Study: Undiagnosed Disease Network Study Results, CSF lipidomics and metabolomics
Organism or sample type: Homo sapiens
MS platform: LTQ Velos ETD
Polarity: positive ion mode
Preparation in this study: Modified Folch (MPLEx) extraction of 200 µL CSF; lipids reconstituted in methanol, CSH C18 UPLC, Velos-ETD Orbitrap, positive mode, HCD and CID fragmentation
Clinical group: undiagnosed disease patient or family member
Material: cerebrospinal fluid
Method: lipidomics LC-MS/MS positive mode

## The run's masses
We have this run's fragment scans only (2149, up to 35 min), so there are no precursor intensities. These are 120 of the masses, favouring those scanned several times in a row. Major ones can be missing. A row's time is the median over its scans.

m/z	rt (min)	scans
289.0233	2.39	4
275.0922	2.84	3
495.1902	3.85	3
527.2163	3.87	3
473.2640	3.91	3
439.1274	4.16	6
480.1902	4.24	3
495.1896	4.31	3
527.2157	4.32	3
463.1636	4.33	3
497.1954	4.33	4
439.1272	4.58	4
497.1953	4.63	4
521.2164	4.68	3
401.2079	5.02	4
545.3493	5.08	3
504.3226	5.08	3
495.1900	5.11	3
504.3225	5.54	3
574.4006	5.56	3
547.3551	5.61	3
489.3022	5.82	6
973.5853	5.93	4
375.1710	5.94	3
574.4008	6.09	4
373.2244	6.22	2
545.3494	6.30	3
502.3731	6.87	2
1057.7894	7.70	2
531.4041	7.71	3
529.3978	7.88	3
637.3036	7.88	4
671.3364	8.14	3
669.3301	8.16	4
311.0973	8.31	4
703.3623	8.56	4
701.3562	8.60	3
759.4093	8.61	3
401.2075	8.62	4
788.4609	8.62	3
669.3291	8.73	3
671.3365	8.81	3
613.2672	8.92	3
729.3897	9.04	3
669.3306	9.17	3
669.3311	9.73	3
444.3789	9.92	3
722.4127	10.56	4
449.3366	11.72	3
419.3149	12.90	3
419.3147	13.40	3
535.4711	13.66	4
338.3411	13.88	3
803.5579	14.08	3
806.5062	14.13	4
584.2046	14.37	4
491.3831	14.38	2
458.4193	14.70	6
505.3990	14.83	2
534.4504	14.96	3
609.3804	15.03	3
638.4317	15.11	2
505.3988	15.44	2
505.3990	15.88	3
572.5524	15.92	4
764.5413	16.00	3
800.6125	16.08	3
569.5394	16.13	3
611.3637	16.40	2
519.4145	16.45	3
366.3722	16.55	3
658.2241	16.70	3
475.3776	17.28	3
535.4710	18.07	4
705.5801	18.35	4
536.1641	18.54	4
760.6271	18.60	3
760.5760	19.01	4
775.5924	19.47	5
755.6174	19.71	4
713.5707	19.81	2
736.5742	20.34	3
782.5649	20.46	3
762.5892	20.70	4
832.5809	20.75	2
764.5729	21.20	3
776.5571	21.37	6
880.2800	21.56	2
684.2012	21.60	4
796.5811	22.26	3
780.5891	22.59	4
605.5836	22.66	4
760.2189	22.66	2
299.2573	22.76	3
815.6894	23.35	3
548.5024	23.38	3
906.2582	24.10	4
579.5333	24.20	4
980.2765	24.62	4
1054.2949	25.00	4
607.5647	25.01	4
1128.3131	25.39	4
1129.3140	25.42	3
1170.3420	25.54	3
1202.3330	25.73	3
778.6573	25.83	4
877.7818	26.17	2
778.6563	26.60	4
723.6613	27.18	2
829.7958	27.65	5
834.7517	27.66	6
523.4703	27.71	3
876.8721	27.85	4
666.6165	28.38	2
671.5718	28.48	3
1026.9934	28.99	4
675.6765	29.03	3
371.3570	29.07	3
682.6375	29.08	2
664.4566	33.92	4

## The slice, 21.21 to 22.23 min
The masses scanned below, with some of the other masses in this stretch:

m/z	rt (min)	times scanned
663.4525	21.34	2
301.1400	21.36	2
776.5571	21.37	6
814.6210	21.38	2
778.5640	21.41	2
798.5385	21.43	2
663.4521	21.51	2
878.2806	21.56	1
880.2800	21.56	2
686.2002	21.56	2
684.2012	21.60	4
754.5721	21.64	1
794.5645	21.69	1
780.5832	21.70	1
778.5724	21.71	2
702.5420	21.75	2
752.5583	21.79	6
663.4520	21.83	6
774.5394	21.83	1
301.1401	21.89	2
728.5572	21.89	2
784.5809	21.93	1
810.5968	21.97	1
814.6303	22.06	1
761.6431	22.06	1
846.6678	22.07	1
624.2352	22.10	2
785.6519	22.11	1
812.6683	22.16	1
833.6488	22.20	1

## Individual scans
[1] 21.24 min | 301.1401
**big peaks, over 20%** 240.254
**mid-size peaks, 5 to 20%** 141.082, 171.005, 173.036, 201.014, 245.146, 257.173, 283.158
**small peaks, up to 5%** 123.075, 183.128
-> The ion is C16H22NaO4+. Another ion of the same compound would help confirm this.

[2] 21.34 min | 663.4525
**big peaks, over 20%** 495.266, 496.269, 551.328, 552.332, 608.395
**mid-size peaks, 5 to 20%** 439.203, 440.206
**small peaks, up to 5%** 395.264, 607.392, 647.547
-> [M+H]+ of C42H63O4P; best candidate, uncertain: Tris(2,4-di-tert-butylphenyl)phosphate, CC(C)(C)c1ccc(OP(=O)(Oc2ccc(C(C)(C)C)cc2C(C)(C)C)Oc2ccc(C(C)(C)C)cc2C(C)(C)C)c(C(C)(C)C)c1.

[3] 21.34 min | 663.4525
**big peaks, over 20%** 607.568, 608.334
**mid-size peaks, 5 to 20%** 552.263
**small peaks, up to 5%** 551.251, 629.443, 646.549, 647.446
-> The ion is C42H64O4P+. A better scan would help confirm this. Some main peaks are unassigned, so the spectrum may be mixed.

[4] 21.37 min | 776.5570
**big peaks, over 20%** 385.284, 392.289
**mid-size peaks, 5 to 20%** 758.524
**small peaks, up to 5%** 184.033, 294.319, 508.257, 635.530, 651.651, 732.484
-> The ion is C45H79NO7P+.

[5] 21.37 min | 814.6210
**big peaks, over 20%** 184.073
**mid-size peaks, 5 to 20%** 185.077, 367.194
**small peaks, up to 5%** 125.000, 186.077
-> A weak lead: PC 38:3, C46H86NO8P, [M+H]+. The selected precursor is its M+2 isotope peak. Confidence 0.67.

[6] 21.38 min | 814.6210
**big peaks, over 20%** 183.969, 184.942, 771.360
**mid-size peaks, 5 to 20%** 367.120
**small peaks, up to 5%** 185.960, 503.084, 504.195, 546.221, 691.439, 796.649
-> Ion formula probably C46H87NO8P+. The selected precursor is its M+2 isotope peak.

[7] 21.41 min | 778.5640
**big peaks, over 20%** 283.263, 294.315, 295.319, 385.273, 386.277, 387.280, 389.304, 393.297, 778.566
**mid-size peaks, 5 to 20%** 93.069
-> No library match. Formula: undetermined. Low-mass fragments fit 93.069 C7H9+.

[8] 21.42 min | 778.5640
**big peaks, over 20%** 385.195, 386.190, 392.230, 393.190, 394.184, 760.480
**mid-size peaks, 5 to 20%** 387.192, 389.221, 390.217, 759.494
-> The ion is C45H79NO7P+. The selected precursor is its M+2 isotope peak.

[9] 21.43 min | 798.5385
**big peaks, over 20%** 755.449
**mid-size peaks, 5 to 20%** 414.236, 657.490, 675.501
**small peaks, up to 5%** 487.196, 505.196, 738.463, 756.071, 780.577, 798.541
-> The ion is C45H78NNaO7P+. A better scan would help confirm this. Some main peaks are unassigned, so the spectrum may be mixed.

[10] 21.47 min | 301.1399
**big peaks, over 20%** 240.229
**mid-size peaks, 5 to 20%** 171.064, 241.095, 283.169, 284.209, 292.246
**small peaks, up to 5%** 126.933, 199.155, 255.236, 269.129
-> Ion formula probably C16H22NaO4+. A better scan would help confirm this.

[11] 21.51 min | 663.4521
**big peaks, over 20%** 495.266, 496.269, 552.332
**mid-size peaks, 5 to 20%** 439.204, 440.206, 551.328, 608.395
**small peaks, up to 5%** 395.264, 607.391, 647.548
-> [M+H]+ of C42H63O4P; best candidate, uncertain: Tris(2,4-di-tert-butylphenyl)phosphate, CC(C)(C)c1ccc(OP(=O)(Oc2ccc(C(C)(C)C)cc2C(C)(C)C)Oc2ccc(C(C)(C)C)cc2C(C)(C)C)c(C(C)(C)C)c1.

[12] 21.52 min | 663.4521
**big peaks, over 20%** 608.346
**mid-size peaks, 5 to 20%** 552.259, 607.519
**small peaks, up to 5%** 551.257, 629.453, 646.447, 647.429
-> The ion is C42H64O4P+. A better scan would help confirm this. Some main peaks are unassigned, so the spectrum may be mixed.

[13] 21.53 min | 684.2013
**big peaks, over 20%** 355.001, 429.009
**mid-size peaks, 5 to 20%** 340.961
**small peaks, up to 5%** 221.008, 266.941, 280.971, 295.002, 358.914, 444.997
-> Likely siloxane background ion. A better scan would help confirm this. Confidence 0.93.

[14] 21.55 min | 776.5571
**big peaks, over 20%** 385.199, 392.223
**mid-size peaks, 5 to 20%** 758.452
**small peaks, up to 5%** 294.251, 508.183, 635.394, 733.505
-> The ion is C45H79NO7P+. Confidence 0.98. Class: Glycerophospholipids. A better scan would help confirm this.
Peak formulas, by exact mass:
- 392.223: C25H30NO3+

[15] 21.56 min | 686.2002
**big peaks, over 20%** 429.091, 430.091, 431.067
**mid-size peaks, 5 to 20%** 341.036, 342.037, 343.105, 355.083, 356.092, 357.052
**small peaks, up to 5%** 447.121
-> Likely siloxane background ion. A better scan would help confirm this. Confidence 0.93.

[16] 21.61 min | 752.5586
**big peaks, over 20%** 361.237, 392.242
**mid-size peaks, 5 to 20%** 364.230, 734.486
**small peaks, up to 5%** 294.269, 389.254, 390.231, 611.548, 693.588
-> Ion formula probably C43H79NO7P+. A better scan would help confirm this.

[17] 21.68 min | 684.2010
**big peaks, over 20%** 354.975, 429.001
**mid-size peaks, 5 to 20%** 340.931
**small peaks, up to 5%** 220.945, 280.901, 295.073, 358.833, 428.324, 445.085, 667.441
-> Likely siloxane background ion. A better scan would help confirm this. Confidence 0.93.

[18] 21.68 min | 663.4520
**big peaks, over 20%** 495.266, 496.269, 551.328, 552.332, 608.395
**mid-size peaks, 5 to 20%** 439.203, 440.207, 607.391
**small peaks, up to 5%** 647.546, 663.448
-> [M+H]+ of C42H63O4P; best candidate, uncertain: Tris(2,4-di-tert-butylphenyl)phosphate, CC(C)(C)c1ccc(OP(=O)(Oc2ccc(C(C)(C)C)cc2C(C)(C)C)Oc2ccc(C(C)(C)C)cc2C(C)(C)C)c(C(C)(C)C)c1.

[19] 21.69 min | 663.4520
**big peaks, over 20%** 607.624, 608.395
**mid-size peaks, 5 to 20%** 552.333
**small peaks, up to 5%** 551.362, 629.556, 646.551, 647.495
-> The ion is C42H64O4P+. A better scan would help confirm this.

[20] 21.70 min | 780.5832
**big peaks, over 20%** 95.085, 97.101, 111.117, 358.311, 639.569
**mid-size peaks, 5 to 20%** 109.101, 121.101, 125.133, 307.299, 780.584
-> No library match. Formula: undetermined. Low-mass fragments fit 125.133 C9H17+, 121.101 C9H13+, 111.117 C8H15+, 109.101 C8H13+, 97.101 C7H13+, 95.085 C7H11+.

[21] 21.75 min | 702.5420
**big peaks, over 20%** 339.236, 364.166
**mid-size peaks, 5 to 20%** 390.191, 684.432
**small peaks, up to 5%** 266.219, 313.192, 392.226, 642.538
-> The ion is C39H77NO7P+. A better scan would help confirm this.

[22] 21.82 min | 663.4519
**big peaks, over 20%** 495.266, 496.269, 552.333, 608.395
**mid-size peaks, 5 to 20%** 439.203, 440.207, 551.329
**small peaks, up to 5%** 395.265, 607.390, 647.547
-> [M+H]+ of C42H63O4P; best candidate, uncertain: Tris(2,4-di-tert-butylphenyl)phosphate, CC(C)(C)c1ccc(OP(=O)(Oc2ccc(C(C)(C)C)cc2C(C)(C)C)Oc2ccc(C(C)(C)C)cc2C(C)(C)C)c(C(C)(C)C)c1.

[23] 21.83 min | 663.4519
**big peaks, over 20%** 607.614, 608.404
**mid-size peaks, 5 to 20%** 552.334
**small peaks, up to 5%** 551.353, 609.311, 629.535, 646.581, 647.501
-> The ion is C42H64O4P+. A better scan would help confirm this.

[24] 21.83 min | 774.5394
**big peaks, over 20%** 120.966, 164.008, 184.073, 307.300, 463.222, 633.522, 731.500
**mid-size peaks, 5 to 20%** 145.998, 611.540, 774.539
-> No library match. Formula: undetermined. Losses from the precursor: C2H8NO4P to 633.522.

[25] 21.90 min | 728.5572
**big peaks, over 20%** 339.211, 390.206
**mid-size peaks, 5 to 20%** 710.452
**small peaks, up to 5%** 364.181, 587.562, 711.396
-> Ion formula probably C41H79NO7P+.

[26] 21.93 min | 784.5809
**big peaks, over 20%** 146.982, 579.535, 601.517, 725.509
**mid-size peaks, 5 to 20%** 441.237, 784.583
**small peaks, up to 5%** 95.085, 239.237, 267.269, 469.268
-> Ion formula probably C42H84NNaO8P+. Confidence 0.63. Class: Glycerophospholipids.
Peak formulas, by exact mass:
- 784.583: C42H84NNaO8P+ (precursor)
- 725.509: C39H75NaO8P+
- 441.237: C21H39NaO6P+
- 146.982: C2H5NaO4P+

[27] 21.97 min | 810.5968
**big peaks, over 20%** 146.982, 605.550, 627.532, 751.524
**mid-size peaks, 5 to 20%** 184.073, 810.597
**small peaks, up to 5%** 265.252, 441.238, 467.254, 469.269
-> The ion is C44H86NNaO8P+. A better scan would help confirm this. Confidence 0.91.
Peak formulas, by exact mass:
- 810.597: C44H86NNaO8P+ (precursor)
- 751.524: C41H77NaO8P+
- 467.254: C23H41NaO6P+
- 146.982: C2H5NaO4P+

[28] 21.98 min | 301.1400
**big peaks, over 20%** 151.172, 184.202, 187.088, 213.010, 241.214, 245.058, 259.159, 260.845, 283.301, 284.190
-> The ion is C16H22NaO4+. Another ion of the same compound would help confirm this.

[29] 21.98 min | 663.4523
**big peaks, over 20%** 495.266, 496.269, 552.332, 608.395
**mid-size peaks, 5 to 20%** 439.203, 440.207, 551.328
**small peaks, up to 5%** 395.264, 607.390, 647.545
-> [M+H]+ of C42H63O4P; best candidate, uncertain: Tris(2,4-di-tert-butylphenyl)phosphate, CC(C)(C)c1ccc(OP(=O)(Oc2ccc(C(C)(C)C)cc2C(C)(C)C)Oc2ccc(C(C)(C)C)cc2C(C)(C)C)c(C(C)(C)C)c1.

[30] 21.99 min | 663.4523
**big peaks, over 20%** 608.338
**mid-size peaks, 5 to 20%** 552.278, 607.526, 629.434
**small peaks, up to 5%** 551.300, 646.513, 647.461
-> The ion is C42H64O4P+. A better scan would help confirm this. Some main peaks are unassigned, so the spectrum may be mixed.

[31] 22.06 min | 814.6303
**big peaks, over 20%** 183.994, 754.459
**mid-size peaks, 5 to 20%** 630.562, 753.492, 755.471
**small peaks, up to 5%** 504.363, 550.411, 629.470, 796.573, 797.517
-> C46H89NO8P+; most likely C46H88NO8P as [M+H]+. No structure assigned. Confidence 0.93. Class: Glycerophospholipids. A better scan would help confirm this.
Peak formulas, by exact mass:
- 630.562: C44H72NO+

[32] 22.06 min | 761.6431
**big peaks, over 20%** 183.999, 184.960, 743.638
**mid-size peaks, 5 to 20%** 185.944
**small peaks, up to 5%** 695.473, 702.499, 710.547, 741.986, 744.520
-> Ion formula probably C43H88N2O6P+. The selected precursor is its M+2 isotope peak.

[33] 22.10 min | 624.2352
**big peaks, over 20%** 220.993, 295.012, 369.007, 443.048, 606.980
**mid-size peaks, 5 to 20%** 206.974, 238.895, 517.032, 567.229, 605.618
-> Likely siloxane background ion. A better scan would help confirm this. Confidence 0.93.

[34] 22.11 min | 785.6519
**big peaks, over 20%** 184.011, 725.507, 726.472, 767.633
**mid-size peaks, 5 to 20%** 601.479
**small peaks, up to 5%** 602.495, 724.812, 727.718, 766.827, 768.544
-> Ion formula probably C45H90N2O6P+. A better scan would help confirm this.

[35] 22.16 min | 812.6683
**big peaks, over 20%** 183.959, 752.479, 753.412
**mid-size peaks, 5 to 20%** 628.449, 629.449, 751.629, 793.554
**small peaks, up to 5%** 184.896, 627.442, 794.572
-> Ion formula probably C47H92N2O6P+. The selected precursor is its M+1 isotope peak.

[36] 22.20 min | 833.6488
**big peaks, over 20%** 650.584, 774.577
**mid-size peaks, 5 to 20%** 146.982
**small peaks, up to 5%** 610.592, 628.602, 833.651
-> Probably SM 42:3;O2, C47H91N2O6P, as [M+Na]+. Confidence 0.81.
Peak formulas, by exact mass:
- 833.651: C47H91N2NaO6P+ (precursor)
- 774.577: C44H82NNaO6P+
- 146.982: C2H5NaO4P+

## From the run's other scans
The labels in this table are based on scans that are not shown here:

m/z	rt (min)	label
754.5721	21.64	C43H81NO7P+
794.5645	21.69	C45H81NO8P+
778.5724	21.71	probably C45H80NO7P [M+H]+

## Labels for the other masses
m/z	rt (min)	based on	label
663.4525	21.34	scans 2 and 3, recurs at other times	tentatively Tris(2,4-di-tert-butylphenyl)phosphate, C42H63O4P [M+H]+, usually a lab contaminant (perhaps background, or a peak's tail)
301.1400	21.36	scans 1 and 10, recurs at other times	probably C16H22NaO4+ (perhaps background, or a peak's tail)
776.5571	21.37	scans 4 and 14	probably C45H79NO7P+
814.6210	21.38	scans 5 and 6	perhaps an isotope peak of C46H87NO8P+
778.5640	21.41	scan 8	perhaps an isotope peak of C45H79NO7P+
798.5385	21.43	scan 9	probably C45H78NNaO7P+ (the spectrum may be mixed)
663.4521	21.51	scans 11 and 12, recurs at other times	tentatively Tris(2,4-di-tert-butylphenyl)phosphate, C42H63O4P [M+H]+, usually a lab contaminant (perhaps background, or a peak's tail)
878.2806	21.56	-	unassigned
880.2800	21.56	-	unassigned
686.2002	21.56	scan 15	probably a siloxane background ion
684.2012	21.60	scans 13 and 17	probably a siloxane background ion
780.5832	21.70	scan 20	unassigned
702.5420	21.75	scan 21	probably C39H77NO7P+
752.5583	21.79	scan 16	tentatively C43H79NO7P+
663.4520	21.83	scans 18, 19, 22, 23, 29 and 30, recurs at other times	tentatively Tris(2,4-di-tert-butylphenyl)phosphate, C42H63O4P [M+H]+, usually a lab contaminant (perhaps background, or a peak's tail)
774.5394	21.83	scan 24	unassigned
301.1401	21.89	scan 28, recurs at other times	probably C16H22NaO4+ (perhaps background, or a peak's tail)
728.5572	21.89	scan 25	tentatively C41H79NO7P+
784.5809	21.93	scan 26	tentatively C42H84NNaO8P+
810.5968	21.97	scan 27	probably C44H86NNaO8P+
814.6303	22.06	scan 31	probably C46H88NO8P [M+H]+
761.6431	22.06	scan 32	perhaps an isotope peak of C43H88N2O6P+
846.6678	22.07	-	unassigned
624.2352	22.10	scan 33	probably a siloxane background ion
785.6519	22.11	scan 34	tentatively C45H90N2O6P+
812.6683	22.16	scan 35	perhaps an isotope peak of C47H92N2O6P+
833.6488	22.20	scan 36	likely SM 42:3;O2, C47H91N2O6P [M+Na]+